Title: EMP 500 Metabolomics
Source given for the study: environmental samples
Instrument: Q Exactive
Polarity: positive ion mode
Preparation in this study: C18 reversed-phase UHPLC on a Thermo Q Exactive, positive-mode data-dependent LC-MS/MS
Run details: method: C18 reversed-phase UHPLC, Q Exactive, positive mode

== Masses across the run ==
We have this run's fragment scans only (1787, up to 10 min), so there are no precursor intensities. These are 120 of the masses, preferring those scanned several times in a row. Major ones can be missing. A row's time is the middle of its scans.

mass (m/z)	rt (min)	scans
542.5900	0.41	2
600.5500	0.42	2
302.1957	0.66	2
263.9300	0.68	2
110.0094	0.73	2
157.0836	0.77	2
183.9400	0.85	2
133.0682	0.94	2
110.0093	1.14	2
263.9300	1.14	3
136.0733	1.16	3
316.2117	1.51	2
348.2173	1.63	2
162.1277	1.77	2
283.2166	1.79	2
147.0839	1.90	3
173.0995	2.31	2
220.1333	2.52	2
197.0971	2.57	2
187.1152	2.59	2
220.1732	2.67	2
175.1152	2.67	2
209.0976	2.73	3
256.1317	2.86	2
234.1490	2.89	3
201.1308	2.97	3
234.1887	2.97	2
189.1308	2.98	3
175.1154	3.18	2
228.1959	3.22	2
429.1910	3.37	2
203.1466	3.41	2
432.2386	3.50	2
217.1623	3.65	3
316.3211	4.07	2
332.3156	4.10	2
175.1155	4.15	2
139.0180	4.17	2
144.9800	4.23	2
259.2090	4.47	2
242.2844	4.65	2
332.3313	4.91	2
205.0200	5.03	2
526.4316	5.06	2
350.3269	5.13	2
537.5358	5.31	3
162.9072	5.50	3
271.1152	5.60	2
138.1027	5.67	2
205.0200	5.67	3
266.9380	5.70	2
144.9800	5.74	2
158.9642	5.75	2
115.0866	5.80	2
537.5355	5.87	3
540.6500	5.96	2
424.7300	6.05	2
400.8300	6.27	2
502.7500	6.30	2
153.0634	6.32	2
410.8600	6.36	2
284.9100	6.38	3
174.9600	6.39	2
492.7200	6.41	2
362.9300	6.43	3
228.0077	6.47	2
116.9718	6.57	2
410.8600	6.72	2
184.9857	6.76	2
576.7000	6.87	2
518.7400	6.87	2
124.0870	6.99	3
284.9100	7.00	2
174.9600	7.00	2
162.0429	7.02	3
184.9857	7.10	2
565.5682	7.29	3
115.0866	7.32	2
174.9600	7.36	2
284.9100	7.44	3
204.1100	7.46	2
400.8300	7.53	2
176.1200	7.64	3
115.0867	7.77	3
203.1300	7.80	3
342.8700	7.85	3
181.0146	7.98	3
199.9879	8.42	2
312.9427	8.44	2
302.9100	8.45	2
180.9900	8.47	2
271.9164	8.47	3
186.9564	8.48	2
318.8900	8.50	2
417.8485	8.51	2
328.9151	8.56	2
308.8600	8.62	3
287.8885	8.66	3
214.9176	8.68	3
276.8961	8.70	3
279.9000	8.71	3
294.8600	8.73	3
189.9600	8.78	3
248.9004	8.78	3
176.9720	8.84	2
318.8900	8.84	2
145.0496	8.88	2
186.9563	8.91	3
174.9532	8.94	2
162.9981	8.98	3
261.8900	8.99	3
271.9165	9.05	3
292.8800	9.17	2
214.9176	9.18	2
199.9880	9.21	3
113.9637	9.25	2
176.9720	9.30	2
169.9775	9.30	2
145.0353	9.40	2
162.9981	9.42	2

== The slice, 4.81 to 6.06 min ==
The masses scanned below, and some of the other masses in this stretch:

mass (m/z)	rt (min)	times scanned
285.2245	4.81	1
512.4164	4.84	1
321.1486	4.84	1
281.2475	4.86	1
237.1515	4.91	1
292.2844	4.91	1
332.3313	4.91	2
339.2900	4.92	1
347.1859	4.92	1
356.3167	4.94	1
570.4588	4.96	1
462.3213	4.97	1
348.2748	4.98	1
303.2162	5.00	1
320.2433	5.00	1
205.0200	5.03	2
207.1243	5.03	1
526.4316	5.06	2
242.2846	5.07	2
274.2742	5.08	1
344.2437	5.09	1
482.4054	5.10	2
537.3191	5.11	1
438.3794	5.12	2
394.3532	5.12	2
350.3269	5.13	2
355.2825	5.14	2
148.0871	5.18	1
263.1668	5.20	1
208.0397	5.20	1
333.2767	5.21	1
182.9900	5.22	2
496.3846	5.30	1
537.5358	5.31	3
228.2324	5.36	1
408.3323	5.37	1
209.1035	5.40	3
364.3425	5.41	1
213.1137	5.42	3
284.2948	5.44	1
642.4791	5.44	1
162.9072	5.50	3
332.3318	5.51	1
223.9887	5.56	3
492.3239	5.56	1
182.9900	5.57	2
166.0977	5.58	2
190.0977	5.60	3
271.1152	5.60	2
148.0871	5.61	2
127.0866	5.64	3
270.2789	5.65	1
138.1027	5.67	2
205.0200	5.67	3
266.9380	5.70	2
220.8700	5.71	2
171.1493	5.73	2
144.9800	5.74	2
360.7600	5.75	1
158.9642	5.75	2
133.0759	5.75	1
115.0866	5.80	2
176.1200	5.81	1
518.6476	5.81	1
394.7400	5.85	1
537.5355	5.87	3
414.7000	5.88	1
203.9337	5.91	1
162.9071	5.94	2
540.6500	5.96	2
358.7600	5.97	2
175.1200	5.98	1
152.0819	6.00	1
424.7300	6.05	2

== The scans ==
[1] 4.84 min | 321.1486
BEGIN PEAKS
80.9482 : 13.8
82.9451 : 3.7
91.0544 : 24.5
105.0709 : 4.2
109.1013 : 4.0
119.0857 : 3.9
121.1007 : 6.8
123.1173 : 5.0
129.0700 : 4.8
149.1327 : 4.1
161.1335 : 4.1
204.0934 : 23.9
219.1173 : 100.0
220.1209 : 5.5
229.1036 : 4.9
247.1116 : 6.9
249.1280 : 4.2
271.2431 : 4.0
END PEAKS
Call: Best ion formula, uncertain: C21H21O3+. (p = 0.64).
Annotated peaks: m/z 249.1280 C18H17O+ loss of C3H4O2 | m/z 247.1116 C18H15O+ loss of C3H6O2 | m/z 219.1173 C17H15+ | m/z 204.0934 C16H12+• | m/z 129.0700 C10H9+ | m/z 123.1173 C9H15+ | m/z 121.1007 C9H13+ | m/z 105.0709 C8H9+ | m/z 91.0544 C7H7+

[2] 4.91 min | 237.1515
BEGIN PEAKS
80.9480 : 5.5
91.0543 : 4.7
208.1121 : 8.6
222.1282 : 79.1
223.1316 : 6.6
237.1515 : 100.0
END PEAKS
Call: Ranked ion formulas (unconfirmed): C11H25O3S+, score 0.13.

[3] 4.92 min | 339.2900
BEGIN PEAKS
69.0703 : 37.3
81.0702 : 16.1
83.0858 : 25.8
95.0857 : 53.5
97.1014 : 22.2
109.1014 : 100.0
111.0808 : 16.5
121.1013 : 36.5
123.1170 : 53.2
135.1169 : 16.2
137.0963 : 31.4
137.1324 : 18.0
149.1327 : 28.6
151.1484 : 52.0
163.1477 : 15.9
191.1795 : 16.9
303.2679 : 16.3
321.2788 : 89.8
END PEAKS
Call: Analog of FA 18:2; mass difference +58.0419, +C3H6O. 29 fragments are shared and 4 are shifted. So [M+H]+ of C21H38O3. The link is tentative.
Annotated peaks: m/z 321.2788 C21H37O2+ loss of H2O | m/z 303.2679 C21H35O+ loss of 2 H2O | m/z 163.1477 C12H19+ | m/z 151.1484 C11H19+ | m/z 149.1327 C11H17+ | m/z 137.1324 C10H17+ | m/z 137.0963 C9H13O+ | m/z 135.1169 C10H15+ | m/z 123.1170 C9H15+ | m/z 121.1013 C9H13+ | m/z 111.0808 C7H11O+ | m/z 109.1014 C8H13+ | m/z 97.1014 C7H13+ | m/z 95.0857 C7H11+ | m/z 83.0858 C6H11+ | m/z 81.0702 C6H9+ | m/z 69.0703 C5H9+

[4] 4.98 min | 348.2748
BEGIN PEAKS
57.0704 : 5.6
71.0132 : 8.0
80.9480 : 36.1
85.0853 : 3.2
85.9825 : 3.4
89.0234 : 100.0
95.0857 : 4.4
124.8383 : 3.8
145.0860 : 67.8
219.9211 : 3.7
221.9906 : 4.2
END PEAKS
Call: C18H38NO5+; most likely C18H34O5 as [M+NH4]+. No structure assigned. (p = 0.91).
Annotated peaks: m/z 145.0860 C7H13O3+ | m/z 95.0857 C7H11+ | m/z 89.0234 C3H5O3+ | m/z 71.0132 C3H3O2+ | m/z 57.0704 C4H9+

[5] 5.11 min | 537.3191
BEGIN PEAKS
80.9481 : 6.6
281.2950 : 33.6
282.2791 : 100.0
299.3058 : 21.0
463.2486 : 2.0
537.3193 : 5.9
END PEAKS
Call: Not annotated.

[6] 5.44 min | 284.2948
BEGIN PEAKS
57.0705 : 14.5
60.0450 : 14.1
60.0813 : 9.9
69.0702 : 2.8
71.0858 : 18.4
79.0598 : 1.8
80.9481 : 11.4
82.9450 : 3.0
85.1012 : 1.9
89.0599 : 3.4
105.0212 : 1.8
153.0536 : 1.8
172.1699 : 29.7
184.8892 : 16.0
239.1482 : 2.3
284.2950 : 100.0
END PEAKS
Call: The ion is C18H38NO+. (p = 0.98).
Chance of each structure for C18H37NO [M+H]+: N-(6-methylheptyl)decanamide, CCCCCCCCCC(=O)NCCCCCC(C)C (0.07) | 8-methyl-N-octylnonanamide, CCCCCCCCNC(=O)CCCCCCC(C)C (0.06) | N-octyldecanamide, CCCCCCCCCC(=O)NCCCCCCCC (0.03) | other (0.84)
Annotated peaks: m/z 284.2950 precursor | m/z 172.1699 C10H22NO+ | m/z 85.1012 C6H13+ | m/z 71.0858 C5H11+ | m/z 69.0702 C5H9+ | m/z 60.0813 C3H10N+ | m/z 60.0450 C2H6NO+ | m/z 57.0705 C4H9+

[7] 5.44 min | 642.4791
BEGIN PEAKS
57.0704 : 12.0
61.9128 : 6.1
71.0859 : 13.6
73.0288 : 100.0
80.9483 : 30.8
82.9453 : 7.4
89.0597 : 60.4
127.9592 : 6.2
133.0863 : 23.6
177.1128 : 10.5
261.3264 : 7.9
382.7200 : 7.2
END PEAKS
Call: C32H68NO11+; most likely C32H64O11 as [M+NH4]+. No structure assigned. (p = 0.96).
Chance of each structure for C32H64O11 [M+NH4]+: CCCCCCCCCCCCCOCCOCCOCCOCCOCCOCCOCCOCCOCCOC=O (in silico) (0.05) | CCCCCCCCCCCCCC(=O)OCCOCCOCCOCCOCCOCCOCCOCCOCCO (0.04) | CCCCCCCCCCCCOCCOCCOCCOCCOCCOCCOCCOCCOCCOC(C)=O (0.04) | other (0.87)
Annotated peaks: m/z 177.1128 C8H17O4+ | m/z 133.0863 C6H13O3+ | m/z 89.0597 C4H9O2+ | m/z 73.0288 C3H5O2+ | m/z 71.0859 C5H11+ | m/z 57.0704 C4H9+

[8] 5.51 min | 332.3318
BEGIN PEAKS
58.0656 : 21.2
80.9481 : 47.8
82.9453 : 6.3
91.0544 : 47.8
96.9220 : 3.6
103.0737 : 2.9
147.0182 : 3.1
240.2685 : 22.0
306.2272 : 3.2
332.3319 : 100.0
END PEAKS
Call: Benzyl-dimethyl-tetradecylammonium, CCCCCCCCCCCCCC[N+](C)(C)Cc1ccccc1 or a close isomer (C23H42N, [M]+). (p = 0.98). Class: Benzene and substituted derivatives.
Annotated peaks: m/z 332.3319 precursor | m/z 240.2685 C16H34N+ loss of C7H8 | m/z 91.0544 C7H7+ | m/z 58.0656 C3H8N+

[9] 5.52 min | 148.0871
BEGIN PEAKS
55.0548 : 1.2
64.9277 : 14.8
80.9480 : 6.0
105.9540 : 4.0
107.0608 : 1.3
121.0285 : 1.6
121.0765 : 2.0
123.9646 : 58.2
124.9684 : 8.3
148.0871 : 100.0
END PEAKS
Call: Best ion formula, uncertain: C8H10N3+.

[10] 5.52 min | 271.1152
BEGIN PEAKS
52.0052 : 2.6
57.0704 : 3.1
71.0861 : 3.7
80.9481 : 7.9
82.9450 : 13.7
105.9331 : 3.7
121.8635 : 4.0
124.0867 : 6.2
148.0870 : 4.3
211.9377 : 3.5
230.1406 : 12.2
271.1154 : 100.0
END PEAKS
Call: Likely inorganic or metal-containing ion. This scan alone may not settle the call. (p = 0.78)

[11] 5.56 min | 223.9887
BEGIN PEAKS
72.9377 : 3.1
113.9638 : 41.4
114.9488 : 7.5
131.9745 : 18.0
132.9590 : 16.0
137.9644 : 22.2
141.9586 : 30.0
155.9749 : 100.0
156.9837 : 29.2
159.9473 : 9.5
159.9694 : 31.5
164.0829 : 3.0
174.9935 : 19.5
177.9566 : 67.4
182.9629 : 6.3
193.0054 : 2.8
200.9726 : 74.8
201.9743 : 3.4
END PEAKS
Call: Likely inorganic or metal-containing ion. (p = 0.80)

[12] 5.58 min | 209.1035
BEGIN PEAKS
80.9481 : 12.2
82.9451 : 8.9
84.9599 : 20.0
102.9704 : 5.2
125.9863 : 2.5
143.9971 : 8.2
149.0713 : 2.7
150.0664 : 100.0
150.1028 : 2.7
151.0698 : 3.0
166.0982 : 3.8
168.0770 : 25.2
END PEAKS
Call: Ranked ion formulas (unconfirmed): C9H13N4O2+, score 0.37.

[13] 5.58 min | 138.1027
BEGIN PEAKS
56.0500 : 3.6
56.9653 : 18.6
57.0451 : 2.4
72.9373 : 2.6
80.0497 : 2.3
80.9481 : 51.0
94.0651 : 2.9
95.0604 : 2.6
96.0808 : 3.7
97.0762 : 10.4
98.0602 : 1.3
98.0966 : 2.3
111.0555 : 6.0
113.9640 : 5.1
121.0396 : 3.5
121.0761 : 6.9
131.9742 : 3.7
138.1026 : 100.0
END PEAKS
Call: Best ion formula, uncertain: C7H12N3+. This scan alone may not settle the call.

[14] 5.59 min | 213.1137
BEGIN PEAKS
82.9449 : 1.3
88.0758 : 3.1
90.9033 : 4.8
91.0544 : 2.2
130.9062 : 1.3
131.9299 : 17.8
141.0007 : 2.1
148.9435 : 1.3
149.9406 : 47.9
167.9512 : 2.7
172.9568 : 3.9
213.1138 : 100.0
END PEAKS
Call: Likely inorganic or metal-containing ion. (p = 0.80)

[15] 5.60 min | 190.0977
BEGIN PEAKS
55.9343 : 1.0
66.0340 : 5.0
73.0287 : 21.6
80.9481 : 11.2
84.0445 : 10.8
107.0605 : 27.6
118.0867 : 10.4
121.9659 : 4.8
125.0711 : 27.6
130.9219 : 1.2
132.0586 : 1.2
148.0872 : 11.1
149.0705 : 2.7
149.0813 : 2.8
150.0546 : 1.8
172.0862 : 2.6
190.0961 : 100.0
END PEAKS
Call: Precursor loses C2H2O to 148.0872. Small ions: 107.0605 C6H7N2+, 84.0445 C4H6NO+, 66.0340 C4H4N+. Possible markers: 84.0445 (glutamate or glutamine fragment).

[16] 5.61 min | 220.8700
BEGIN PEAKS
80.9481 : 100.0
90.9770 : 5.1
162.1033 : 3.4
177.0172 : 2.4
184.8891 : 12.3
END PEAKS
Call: Likely inorganic or metal-containing ion. This scan alone may not settle the call. (p = 0.75)

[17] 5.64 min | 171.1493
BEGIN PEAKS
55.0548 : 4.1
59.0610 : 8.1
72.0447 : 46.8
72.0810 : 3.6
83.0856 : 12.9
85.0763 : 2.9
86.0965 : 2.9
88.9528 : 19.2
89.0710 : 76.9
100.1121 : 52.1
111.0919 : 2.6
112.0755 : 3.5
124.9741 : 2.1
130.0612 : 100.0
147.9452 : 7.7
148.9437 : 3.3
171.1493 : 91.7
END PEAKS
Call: C9H19N2O+; most likely C9H18N2O as [M+H]+. No structure assigned. (p = 0.90).
Chance of each structure for C9H18N2O [M+H]+: 3-amino-N-cyclohexylpropanamide, NCCC(=O)NC1CCCCC1 (0.21) | 3-amino-N-(1-methylcyclopentyl)propanamide, CC1(NC(=O)CCN)CCCC1 (0.05) | 2-amino-N-cyclohexylpropanamide, CC(N)C(=O)NC1CCCCC1 (0.03) | 3-Cyclohexyl-1,1-dimethylurea, CN(C)C(=O)NC1CCCCC1 (0.03) | other (0.68)
Annotated peaks: m/z 171.1493 precursor | m/z 100.1121 C6H14N+ loss of C3H5NO | m/z 89.0710 C3H9N2O+ loss of C6H10 | m/z 83.0856 C6H11+ loss of C3H8N2O | m/z 72.0447 C3H6NO+ loss of C6H13N | m/z 59.0610 C2H7N2+ | m/z 55.0548 C4H7+

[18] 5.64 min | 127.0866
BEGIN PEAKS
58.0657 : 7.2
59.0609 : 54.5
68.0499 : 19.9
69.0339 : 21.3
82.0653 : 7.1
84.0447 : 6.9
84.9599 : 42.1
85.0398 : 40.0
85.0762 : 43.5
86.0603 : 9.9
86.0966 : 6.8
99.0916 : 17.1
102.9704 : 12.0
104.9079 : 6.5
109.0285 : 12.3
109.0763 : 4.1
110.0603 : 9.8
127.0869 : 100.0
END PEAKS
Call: C6H11N2O+; most likely C6H10N2O as [M+H]+. No structure assigned. (p = 0.79).
Chance of each structure for C6H10N2O [M+H]+: 2,4-dimethyl-4,5-dihydro-1H-pyrimidin-6-one, CC1=NC(C)CC(=O)N1 (0.41) | 2,5-dimethyl-4,5-dihydro-1H-pyrimidin-6-one, CC1=NCC(C)C(=O)N1 (0.12) | 2-methyl-1,4,5,6-tetrahydro-1,3-diazepin-7-one, CC1=NCCCC(=O)N1 (0.04) | other (0.43)
Annotated peaks: m/z 127.0869 precursor | m/z 110.0603 C6H8NO+ loss of NH3 | m/z 109.0763 C6H9N2+ loss of H2O | m/z 99.0916 C5H11N2+ loss of CO | m/z 86.0603 C4H8NO+ loss of C2H3N | m/z 85.0762 C4H9N2+ loss of C2H2O | m/z 85.0398 C3H5N2O+ loss of C3H6 | m/z 84.0447 C4H6NO+ loss of C2H5N | m/z 82.0653 C5H8N+ loss of CH3NO | m/z 69.0339 C4H5O+ loss of C2H6N2 | m/z 68.0499 C4H6N+ loss of C2H5NO | m/z 59.0609 C2H7N2+ loss of C4H4O | m/z 58.0657 C3H8N+ loss of C3H3NO

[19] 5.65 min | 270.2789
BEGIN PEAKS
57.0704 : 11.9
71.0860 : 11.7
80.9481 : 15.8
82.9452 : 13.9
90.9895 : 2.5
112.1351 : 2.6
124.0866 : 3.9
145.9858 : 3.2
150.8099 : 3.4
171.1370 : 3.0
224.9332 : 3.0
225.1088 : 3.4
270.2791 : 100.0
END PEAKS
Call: Best ion formula, uncertain: C17H36NO+.

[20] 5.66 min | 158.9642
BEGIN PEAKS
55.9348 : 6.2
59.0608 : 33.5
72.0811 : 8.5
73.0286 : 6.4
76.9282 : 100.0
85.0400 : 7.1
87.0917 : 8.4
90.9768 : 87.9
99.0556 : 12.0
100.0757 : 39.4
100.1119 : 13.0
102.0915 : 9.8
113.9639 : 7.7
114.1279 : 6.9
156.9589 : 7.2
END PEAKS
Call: Unknown.

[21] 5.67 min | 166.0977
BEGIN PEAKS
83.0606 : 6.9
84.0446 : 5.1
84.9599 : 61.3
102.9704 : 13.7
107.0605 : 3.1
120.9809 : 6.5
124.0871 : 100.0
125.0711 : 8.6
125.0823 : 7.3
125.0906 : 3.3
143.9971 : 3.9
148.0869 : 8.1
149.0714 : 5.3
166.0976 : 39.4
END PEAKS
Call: Best ion formula, uncertain: C8H12N3O+. (p = 0.68).
Chance of each structure for C8H11N3O [M+H]+: N-(4,6-dimethylpyrimidin-2-yl)acetamide, CC(=O)Nc1nc(C)cc(C)n1 (0.04) | 1-(4,6-dimethyl-1,3,5-triazin-2-yl)propan-2-one, CC(=O)Cc1nc(C)nc(C)n1 (0.03) | N-(2,6-dimethylpyrimidin-4-yl)acetamide, CC(=O)Nc1cc(C)nc(C)n1 (in silico) (0.03) | other (0.90)
Annotated peaks: m/z 166.0976 precursor | m/z 149.0714 C8H9N2O+ loss of NH3 | m/z 148.0869 C8H10N3+ loss of H2O | m/z 125.0711 C6H9N2O+ loss of C2H3N | m/z 124.0871 C6H10N3+ loss of C2H2O | m/z 84.0446 C4H6NO+ loss of C4H6N2 | m/z 83.0606 C4H7N2+ loss of C4H5NO

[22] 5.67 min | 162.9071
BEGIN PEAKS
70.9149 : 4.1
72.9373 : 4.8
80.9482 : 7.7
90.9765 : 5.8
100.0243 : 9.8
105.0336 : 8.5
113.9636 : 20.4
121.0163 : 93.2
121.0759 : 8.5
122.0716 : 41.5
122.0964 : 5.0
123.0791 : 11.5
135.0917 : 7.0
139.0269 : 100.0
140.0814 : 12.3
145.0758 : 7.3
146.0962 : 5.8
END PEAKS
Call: Unknown.

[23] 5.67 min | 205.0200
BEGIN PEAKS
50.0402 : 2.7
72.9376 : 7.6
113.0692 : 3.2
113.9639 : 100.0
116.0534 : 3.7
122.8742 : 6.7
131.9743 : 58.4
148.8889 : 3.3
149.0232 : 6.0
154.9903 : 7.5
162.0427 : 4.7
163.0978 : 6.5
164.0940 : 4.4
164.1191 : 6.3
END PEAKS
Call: Likely inorganic or metal-containing ion. (p = 0.80)

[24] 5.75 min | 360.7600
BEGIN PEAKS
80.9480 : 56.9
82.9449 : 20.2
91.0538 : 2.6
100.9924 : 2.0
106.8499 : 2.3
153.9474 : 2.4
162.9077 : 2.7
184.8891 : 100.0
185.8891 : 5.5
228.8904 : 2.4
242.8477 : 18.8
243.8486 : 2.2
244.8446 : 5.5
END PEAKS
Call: Likely inorganic or metal-containing ion. (p = 0.65)

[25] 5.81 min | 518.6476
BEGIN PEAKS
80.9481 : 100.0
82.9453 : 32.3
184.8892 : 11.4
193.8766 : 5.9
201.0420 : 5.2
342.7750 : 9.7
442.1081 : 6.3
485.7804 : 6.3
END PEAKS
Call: Likely inorganic or metal-containing ion. (p = 0.65)

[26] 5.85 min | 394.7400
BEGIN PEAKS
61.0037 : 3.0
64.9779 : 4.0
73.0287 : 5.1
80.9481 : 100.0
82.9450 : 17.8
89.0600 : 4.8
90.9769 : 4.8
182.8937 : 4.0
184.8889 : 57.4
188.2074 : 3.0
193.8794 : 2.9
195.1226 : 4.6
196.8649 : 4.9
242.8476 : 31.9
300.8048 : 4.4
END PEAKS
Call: Likely inorganic or metal-containing ion. (p = 0.65)

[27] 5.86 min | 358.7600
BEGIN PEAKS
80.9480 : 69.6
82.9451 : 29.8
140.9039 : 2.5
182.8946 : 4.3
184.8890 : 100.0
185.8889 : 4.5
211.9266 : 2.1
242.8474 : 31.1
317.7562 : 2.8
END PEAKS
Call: Likely inorganic or metal-containing ion. (p = 0.80)

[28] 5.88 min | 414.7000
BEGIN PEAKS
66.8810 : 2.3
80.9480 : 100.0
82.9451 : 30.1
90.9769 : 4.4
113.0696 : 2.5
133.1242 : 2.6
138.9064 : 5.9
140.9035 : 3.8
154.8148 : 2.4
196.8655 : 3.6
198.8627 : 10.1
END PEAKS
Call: Likely inorganic or metal-containing ion. (p = 0.65)

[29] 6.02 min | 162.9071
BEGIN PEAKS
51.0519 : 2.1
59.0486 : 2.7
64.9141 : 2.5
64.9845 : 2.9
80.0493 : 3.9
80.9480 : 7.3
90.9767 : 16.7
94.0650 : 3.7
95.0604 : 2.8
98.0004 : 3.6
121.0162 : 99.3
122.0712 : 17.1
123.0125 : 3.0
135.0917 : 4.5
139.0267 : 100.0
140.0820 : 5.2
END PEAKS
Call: Not annotated.

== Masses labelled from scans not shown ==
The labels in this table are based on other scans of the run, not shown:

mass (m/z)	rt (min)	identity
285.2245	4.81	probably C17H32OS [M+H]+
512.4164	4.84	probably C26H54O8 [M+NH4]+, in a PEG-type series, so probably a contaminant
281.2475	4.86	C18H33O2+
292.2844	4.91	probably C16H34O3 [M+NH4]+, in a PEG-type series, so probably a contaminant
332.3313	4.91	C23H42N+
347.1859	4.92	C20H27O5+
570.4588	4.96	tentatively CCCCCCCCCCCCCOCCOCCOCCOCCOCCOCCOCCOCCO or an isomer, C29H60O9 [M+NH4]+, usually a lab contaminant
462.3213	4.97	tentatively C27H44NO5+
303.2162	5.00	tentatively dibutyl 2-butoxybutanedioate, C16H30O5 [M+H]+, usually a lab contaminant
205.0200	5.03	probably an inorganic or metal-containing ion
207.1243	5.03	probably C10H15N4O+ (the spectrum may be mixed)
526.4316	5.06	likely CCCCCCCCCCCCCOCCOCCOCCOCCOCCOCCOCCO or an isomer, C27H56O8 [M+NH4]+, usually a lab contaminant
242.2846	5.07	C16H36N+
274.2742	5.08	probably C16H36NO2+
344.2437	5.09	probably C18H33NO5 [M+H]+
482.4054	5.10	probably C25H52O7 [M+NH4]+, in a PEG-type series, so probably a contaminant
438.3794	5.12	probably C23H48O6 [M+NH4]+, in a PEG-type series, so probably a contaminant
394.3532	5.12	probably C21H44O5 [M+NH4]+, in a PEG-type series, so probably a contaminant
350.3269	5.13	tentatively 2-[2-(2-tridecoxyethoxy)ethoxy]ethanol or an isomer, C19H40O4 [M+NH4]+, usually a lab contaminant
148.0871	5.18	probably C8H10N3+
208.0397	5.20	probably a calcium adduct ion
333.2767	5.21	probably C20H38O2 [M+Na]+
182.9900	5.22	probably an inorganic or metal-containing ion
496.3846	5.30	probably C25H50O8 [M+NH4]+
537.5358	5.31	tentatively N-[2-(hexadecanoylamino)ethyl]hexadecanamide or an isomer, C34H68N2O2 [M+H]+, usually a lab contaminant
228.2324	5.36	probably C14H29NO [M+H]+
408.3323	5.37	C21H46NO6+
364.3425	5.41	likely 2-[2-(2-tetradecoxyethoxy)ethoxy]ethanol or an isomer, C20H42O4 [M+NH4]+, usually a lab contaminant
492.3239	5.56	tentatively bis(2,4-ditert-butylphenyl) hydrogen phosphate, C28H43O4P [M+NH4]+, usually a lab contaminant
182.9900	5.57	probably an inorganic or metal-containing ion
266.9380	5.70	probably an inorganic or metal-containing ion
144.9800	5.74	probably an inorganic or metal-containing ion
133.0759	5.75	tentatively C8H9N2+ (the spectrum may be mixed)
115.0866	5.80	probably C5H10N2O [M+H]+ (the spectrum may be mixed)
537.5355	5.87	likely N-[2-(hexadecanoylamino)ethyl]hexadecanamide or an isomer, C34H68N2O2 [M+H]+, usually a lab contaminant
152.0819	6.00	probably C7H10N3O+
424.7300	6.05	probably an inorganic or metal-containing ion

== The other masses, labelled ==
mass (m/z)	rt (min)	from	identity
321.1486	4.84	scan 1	tentatively C21H21O3+
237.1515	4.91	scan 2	no label
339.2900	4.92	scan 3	probably C21H38O3 [M+H]+
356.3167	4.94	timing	probably [M+NH4]+ of the molecule that gives 339.2900 (C21H38O3)
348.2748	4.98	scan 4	probably C18H34O5 [M+NH4]+
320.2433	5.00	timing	probably [M+NH4]+ of the molecule that gives 303.2162 (tentatively dibutyl 2-butoxybutanedioate), usually a lab contaminant
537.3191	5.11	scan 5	no label
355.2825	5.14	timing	probably [M+Na]+ of the molecule that gives 350.3269 (tentatively 2-[2-(2-tridecoxyethoxy)ethoxy]ethanol or an isomer), usually a lab contaminant
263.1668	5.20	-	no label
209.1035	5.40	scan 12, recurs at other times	no label (perhaps background, or a peak's tail)
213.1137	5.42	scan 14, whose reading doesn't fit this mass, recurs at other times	no label (perhaps background, or a peak's tail)
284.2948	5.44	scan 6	C18H38NO+
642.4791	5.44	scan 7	probably C32H64O11 [M+NH4]+
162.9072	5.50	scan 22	no label
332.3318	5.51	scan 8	Benzyl-dimethyl-tetradecylammonium or an isomer, C23H42N [M]+, usually a lab contaminant
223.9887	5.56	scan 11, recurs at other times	probably an inorganic or metal-containing ion (perhaps background, or a peak's tail)
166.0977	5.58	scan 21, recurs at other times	tentatively C8H12N3O+ (perhaps background, or a peak's tail)
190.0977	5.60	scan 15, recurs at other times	no label (perhaps background, or a peak's tail)
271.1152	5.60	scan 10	probably an inorganic or metal-containing ion
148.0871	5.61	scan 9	tentatively C8H10N3+
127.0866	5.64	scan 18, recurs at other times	probably C6H10N2O [M+H]+ (perhaps background, or a peak's tail)
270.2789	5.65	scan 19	tentatively C17H36NO+
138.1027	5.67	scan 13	tentatively C7H12N3+
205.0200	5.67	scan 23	probably an inorganic or metal-containing ion
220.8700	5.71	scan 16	probably an inorganic or metal-containing ion
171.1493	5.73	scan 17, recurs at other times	probably C9H18N2O [M+H]+ (perhaps background, or a peak's tail)
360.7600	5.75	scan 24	probably an inorganic or metal-containing ion
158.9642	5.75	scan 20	no label
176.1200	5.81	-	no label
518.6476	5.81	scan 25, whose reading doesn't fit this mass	no label
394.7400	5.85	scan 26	probably an inorganic or metal-containing ion
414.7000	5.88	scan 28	probably an inorganic or metal-containing ion
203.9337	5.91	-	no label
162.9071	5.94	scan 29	no label
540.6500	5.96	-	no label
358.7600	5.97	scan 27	probably an inorganic or metal-containing ion
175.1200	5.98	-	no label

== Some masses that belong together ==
- At 4.92 min, 2 masses probably come from one molecule, C21H38O3: 339.2900 [M+H]+ and 356.3167 [M+NH4]+.
- At 5.00 min, 2 masses probably come from one molecule, tentatively dibutyl 2-butoxybutanedioate (C16H30O5), usually a lab contaminant: 303.2162 [M+H]+ and 320.2433 [M+NH4]+.
- At 5.13 min, 2 masses probably come from one molecule, tentatively 2-[2-(2-tridecoxyethoxy)ethoxy]ethanol or an isomer (C19H40O4), usually a lab contaminant: 350.3269 [M+NH4]+ and 355.2825 [M+Na]+.